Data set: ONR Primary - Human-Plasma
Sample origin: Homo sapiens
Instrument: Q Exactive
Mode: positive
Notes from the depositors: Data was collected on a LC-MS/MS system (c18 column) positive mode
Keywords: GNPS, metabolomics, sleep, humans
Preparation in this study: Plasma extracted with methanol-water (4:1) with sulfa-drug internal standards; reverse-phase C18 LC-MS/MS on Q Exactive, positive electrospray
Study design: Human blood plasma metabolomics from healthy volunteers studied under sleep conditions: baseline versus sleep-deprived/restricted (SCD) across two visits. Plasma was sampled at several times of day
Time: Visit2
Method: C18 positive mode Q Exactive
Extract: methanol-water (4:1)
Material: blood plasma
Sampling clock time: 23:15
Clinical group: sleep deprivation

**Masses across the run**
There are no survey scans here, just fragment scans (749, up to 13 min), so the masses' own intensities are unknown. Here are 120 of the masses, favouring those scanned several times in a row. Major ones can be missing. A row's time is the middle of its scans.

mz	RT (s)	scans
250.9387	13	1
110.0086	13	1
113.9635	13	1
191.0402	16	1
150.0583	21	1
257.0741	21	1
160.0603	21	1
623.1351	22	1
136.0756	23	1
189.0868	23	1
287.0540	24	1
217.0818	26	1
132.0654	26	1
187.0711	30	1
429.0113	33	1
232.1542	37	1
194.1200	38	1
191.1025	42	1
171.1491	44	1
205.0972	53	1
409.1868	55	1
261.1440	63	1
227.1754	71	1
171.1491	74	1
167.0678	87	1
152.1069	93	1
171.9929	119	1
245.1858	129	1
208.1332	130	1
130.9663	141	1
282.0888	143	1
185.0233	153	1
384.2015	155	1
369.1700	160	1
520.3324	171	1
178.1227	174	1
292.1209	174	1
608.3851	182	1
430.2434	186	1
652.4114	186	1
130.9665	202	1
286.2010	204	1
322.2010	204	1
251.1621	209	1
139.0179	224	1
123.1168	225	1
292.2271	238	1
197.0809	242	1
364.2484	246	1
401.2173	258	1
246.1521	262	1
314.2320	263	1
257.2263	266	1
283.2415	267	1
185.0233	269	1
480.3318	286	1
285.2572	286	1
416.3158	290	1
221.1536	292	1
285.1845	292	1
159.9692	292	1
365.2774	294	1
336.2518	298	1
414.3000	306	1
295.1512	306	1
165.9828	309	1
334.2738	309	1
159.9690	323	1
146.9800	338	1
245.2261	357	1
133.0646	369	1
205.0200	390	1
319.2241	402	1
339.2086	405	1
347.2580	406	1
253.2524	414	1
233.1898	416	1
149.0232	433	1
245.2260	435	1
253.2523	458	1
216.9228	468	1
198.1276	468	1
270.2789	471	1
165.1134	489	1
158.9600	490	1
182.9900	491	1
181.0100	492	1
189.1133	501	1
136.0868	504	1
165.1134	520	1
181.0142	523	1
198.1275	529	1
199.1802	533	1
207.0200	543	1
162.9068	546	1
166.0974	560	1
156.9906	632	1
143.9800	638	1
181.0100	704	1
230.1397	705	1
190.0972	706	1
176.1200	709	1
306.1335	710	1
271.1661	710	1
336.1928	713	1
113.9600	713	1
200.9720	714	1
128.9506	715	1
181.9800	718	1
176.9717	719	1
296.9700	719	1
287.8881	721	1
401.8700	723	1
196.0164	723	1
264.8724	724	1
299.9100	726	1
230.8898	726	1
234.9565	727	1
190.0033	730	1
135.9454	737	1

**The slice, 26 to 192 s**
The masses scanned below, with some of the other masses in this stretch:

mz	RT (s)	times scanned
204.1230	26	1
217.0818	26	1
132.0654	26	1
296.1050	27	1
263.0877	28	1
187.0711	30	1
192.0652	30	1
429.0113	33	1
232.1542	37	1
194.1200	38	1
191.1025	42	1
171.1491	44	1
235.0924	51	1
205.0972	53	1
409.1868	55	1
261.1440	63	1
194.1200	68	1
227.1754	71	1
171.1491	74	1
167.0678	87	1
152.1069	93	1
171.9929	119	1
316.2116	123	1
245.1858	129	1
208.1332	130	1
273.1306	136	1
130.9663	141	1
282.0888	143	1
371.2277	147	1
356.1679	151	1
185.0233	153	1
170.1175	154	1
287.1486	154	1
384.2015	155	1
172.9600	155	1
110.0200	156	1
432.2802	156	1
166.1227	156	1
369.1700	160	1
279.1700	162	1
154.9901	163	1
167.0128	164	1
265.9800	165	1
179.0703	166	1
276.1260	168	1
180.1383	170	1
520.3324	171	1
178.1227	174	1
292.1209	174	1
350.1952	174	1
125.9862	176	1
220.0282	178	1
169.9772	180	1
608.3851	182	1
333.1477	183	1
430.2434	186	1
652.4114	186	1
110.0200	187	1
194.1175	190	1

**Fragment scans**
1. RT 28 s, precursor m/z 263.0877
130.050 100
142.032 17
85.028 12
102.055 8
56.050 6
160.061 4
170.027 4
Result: Ion C9H15N2O7+, likely [M+H]+ of C9H14N2O7; structure open. Likely class: Carboxylic acids and derivatives.
Peak assignments: 56.050 = C3H6N+; 85.028 = C4H5O2+ loss of C5H10N2O5; 102.055 = C4H8NO2+ loss of C5H7NO5; 130.050 = C5H8NO3+ loss of C4H7NO4; 160.061 = C6H10NO4+ loss of C3H5NO3
Candidates for C9H14N2O7 [M+H]+, with the chance of each: O=CN(CCN(CC(=O)O)CC(=O)O)CC(=O)O (in silico) 0.21; none of these 0.79

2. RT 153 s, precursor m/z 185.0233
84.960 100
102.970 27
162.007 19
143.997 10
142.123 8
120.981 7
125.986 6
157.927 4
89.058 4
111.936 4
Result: Likely calcium adduct ion: CaC5H9N2O3+.

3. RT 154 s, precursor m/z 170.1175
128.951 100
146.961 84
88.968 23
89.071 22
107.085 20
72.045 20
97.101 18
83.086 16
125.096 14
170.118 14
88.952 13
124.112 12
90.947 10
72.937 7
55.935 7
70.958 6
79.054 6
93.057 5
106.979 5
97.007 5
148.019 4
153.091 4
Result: The ion is C9H16NO2+. Much of the strong signal is not assigned to this ion.

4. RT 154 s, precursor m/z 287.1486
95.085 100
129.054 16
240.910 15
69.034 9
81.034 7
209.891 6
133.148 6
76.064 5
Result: Ranked ion formulas (unconfirmed): C14H23O6+, score 0.70. Top candidate: [M+H]+ of C14H22O6. Assuming C14H23O6+: assigned product ions: 129.054 C6H9O3+, 95.085 C7H11+, 81.034 C5H5O+, 69.034 C4H5O+. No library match.

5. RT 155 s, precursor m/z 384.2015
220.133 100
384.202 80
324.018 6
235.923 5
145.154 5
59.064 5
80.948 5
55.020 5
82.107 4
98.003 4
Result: Best ion formula, uncertain: C19H30NO7+.
Peak assignments: 220.133 = C13H18NO2+ loss of C6H12O5; 384.202 = precursor

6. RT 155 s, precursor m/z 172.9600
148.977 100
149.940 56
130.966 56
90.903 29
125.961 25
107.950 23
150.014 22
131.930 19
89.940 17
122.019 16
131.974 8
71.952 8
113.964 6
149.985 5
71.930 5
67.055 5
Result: Likely inorganic or metal-containing ion.

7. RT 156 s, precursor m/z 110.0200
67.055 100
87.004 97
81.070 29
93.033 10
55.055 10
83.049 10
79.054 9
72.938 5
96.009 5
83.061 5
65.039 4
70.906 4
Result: Likely inorganic or metal-containing ion. This scan alone may not settle the call.

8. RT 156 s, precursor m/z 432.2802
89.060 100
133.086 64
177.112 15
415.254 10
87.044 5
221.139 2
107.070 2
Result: Likely Nonaethylene glycol, OCCOCCOCCOCCOCCOCCOCCOCCOCCO (C18H38O10, [M+NH4]+). Likely class: Organooxygen compounds.
Peak assignments: 87.044 = C4H7O2+; 89.060 = C4H9O2+ (piece *CCOCCO); 133.086 = C6H13O3+ (piece *CCOCCOCCO); 177.112 = C8H17O4+ (piece *CCOCCOCCOCCO); 415.254 = C18H39O10+ loss of NH3
Candidates for C18H38O10 [M+NH4]+, with the chance of each: Nonaethylene glycol, OCCOCCOCCOCCOCCOCCOCCOCCOCCO 0.88; none of these 0.12

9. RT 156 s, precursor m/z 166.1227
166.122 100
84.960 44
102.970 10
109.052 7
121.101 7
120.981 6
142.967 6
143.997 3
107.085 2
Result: Best ion formula, uncertain: C10H16NO+.

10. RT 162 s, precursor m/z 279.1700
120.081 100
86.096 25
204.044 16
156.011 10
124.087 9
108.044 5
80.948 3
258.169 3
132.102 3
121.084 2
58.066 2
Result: [M+H]+ of C15H22N2O3; a weak lead is H-Leu-Phe-OH, CC(C)CC(N)C(=O)NC(Cc1ccccc1)C(=O)O or something close to it. Likely class: Carboxylic acids and derivatives.
Peak assignments: 86.096 = C5H12N+ loss of C10H11NO3; 108.044 = C6H6NO+ loss of C9H17NO2; 120.081 = C8H10N+ loss of C7H13NO3
Candidates for C15H22N2O3 [M+H]+, with the chance of each: H-Leu-Phe-OH, CC(C)CC(N)C(=O)NC(Cc1ccccc1)C(=O)O 0.10; H-Phe-Leu-OH, CC(C)CC(NC(=O)C(N)Cc1ccccc1)C(=O)O 0.06; H-Ile-Phe, CCC(C)C(N)C(=O)NC(Cc1ccccc1)C(=O)O 0.05; none of these 0.79

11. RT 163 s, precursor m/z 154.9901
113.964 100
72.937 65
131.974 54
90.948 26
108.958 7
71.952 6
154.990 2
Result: Likely inorganic or metal-containing ion.

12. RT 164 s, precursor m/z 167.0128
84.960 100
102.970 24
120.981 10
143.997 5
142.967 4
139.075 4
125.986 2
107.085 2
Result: Likely inorganic or metal-containing ion.

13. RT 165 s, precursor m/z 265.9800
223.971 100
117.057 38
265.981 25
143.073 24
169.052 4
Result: Ion C11H9BrNO2+, likely [M+H]+ of C11H8BrNO2; structure open.
Peak assignments: 117.057 = C8H7N+•; 143.073 = C10H9N+•; 223.971 = C9H7BrNO+ loss of C2H2O; 265.981 = precursor

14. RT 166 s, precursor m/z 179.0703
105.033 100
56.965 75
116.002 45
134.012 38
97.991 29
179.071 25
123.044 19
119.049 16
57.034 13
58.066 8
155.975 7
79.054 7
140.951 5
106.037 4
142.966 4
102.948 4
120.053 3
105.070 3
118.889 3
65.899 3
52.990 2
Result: Best ion formula, uncertain: C10H11O3+. This spectrum alone may not be enough to confirm it.

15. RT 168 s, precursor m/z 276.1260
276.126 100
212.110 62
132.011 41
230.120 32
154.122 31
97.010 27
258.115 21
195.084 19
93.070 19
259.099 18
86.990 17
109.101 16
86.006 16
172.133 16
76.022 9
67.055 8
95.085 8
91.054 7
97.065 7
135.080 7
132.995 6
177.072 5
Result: Tentatively 2-(7-carboxyheptyl)-1,3-thiazolidine-4-carboxylic acid, O=C(O)CCCCCCCC1NC(C(=O)O)CS1 (C12H21NO4S, [M+H]+). Likely class: Carboxylic acids and derivatives.
Peak assignments: 67.055 = C5H7+; 76.022 = C2H6NS+; 86.006 = C3H4NS+ loss of C9H18O4; 86.990 = C3H3OS+ loss of C9H19NO3; 91.054 = C7H7+; 93.070 = C7H9+ loss of C5H13NO4S; 95.085 = C7H11+ loss of C5H11NO4S; 97.010 = C5H5S+ loss of C7H17NO4; 97.065 = C6H9O+ loss of C6H13NO3S; 109.101 = C8H13+ loss of C4H9NO4S; 132.011 = C4H6NO2S+ loss of C8H16O2; 132.995 = C4H5O3S+ loss of C8H17NO; 135.080 = C9H11O+; 154.122 = C9H16NO+ loss of C3H6O3S; 172.133 = C9H18NO2+ loss of C3H4O2S; 177.072 = C11H13S+; 195.084 = C11H15OS+; 212.110 = C11H18NOS+ loss of CH2O2 + H2O; 230.120 = C11H20NO2S+ loss of CH2O2; 258.115 = C12H20NO3S+ loss of H2O; 259.099 = C12H19O4S+ loss of NH3; 276.126 = precursor
Candidates for C12H21NO4S [M+H]+, with the chance of each: 2-(7-carboxyheptyl)-1,3-thiazolidine-4-carboxylic acid, O=C(O)CCCCCCCC1NC(C(=O)O)CS1 0.67; none of these 0.33

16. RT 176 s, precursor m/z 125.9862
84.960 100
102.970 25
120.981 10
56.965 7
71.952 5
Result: Likely calcium adduct ion: CaC3H4NO2+.

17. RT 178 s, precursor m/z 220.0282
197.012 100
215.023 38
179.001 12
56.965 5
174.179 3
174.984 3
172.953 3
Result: Likely metal adduct ion.

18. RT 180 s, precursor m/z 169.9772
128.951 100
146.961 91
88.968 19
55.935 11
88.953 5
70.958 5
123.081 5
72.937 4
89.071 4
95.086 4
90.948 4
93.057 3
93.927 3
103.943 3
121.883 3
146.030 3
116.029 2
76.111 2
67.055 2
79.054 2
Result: Likely inorganic or metal-containing ion.

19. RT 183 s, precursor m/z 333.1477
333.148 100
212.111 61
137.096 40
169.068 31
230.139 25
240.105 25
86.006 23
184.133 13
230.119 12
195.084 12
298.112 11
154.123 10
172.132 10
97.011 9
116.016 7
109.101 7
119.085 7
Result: Ion C14H25N2O5S+, likely [M+H]+ of C14H24N2O5S; structure open. Likely class: Carboxylic acids and derivatives.
Peak assignments: 86.006 = C3H4NS+; 97.011 = C5H5S+; 109.101 = C8H13+; 116.016 = C4H6NOS+; 119.085 = C9H11+; 137.096 = C9H13O+ loss of C5H12N2O4S; 154.123 = C9H16NO+ loss of C5H9NO4S; 169.068 = C9H13OS+ loss of C5H12N2O4; 172.132 = C9H18NO2+ loss of C5H7NO3S; 184.133 = C10H18NO2+ loss of C4H7NO3S; 195.084 = C11H15OS+ loss of C3H10N2O4; 212.111 = C11H18NOS+ loss of C3H7NO4; 230.139 = C11H20NO4+ loss of C3H5NOS; 240.105 = C12H18NO2S+ loss of C2H7NO3; 333.148 = precursor
Candidates for C14H24N2O5S [M+H]+, with the chance of each: O=C(O)CCCCCCCC1NC(C(=O)NCC(=O)O)CS1 (in silico) 0.17; none of these 0.83

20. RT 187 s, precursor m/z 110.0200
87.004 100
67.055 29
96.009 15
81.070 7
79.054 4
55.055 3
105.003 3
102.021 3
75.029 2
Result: No confident formula. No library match.

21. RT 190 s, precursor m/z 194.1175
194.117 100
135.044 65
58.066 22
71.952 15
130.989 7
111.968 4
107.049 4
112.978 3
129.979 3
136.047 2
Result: Ion C11H16NO2+, likely [M]+ of C11H16NO2; structure open.
Peak assignments: 58.066 = C3H8N+ loss of C8H8O2; 107.049 = C7H7O+ loss of C4H9NO; 135.044 = C8H7O2+ loss of C3H9N; 194.117 = precursor
Candidates for C11H16NO2 [M]+, with the chance of each: (4-carboxyphenyl)methyl-trimethylazanium, C[N+](C)(C)Cc1ccc(C(=O)O)cc1 0.48; (3-carboxyphenyl)methyl-trimethylazanium, C[N+](C)(C)Cc1cccc(C(=O)O)c1 0.03; none of these 0.49

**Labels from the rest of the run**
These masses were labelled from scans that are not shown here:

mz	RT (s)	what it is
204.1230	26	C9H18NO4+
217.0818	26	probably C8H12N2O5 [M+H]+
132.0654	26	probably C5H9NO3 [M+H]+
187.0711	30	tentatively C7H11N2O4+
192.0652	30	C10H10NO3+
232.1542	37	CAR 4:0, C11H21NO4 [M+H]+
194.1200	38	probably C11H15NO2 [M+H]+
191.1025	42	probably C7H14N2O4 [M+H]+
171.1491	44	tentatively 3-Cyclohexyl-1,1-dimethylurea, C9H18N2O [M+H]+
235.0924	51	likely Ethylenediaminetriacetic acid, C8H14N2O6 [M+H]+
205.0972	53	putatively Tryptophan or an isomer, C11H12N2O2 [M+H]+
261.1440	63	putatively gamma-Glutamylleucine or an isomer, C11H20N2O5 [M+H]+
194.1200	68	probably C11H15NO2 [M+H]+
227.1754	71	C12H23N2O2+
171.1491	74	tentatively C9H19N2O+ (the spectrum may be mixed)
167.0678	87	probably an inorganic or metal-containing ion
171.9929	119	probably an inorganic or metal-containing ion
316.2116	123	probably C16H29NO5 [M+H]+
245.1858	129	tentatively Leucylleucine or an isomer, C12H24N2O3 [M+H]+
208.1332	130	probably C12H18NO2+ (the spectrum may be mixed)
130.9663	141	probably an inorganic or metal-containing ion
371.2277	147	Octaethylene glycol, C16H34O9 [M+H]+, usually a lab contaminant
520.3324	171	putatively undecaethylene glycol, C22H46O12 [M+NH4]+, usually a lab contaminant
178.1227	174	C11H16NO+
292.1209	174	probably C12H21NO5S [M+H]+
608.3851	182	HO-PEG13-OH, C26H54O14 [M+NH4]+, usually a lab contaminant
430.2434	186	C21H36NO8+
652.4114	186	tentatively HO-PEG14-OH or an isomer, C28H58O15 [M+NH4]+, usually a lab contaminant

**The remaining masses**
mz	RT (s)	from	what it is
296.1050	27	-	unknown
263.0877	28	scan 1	probably C9H14N2O7 [M+H]+
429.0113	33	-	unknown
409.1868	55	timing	probably [2M+H]+ of the molecule that gives 205.0972 (putatively Tryptophan or an isomer)
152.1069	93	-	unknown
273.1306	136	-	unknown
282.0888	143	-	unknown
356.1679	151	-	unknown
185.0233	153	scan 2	probably a calcium adduct ion
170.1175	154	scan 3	probably C9H16NO2+ (the spectrum may be mixed)
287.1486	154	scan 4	unknown
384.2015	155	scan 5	tentatively C19H30NO7+
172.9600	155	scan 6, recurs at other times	probably an inorganic or metal-containing ion (perhaps background, or a peak's tail)
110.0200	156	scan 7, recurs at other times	probably an inorganic or metal-containing ion (perhaps background, or a peak's tail)
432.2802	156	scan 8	likely Nonaethylene glycol, C18H38O10 [M+NH4]+, usually a lab contaminant
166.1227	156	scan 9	tentatively C10H16NO+
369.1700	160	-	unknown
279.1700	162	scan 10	tentatively H-Leu-Phe-OH or an isomer, C15H22N2O3 [M+H]+
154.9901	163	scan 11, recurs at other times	probably an inorganic or metal-containing ion (perhaps background, or a peak's tail)
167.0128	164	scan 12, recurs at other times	probably an inorganic or metal-containing ion (perhaps background, or a peak's tail)
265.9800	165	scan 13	probably C11H8BrNO2 [M+H]+
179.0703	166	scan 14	tentatively C10H11O3+
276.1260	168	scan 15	tentatively 2-(7-carboxyheptyl)-1,3-thiazolidine-4-carboxylic acid, C12H21NO4S [M+H]+
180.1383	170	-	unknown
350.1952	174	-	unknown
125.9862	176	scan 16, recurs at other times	probably a calcium adduct ion (perhaps background, or a peak's tail)
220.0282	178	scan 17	probably a metal adduct ion
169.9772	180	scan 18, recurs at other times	probably an inorganic or metal-containing ion (perhaps background, or a peak's tail)
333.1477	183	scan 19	probably C14H24N2O5S [M+H]+
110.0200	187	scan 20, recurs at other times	unknown (perhaps background, or a peak's tail)
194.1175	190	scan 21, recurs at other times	probably C11H16NO2 [M]+ (perhaps background, or a peak's tail)

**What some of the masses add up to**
- At 53 s, 2 masses probably come from one molecule, putatively Tryptophan or an isomer (C11H12N2O2): 205.0972 [M+H]+ and 409.1868 [2M+H]+.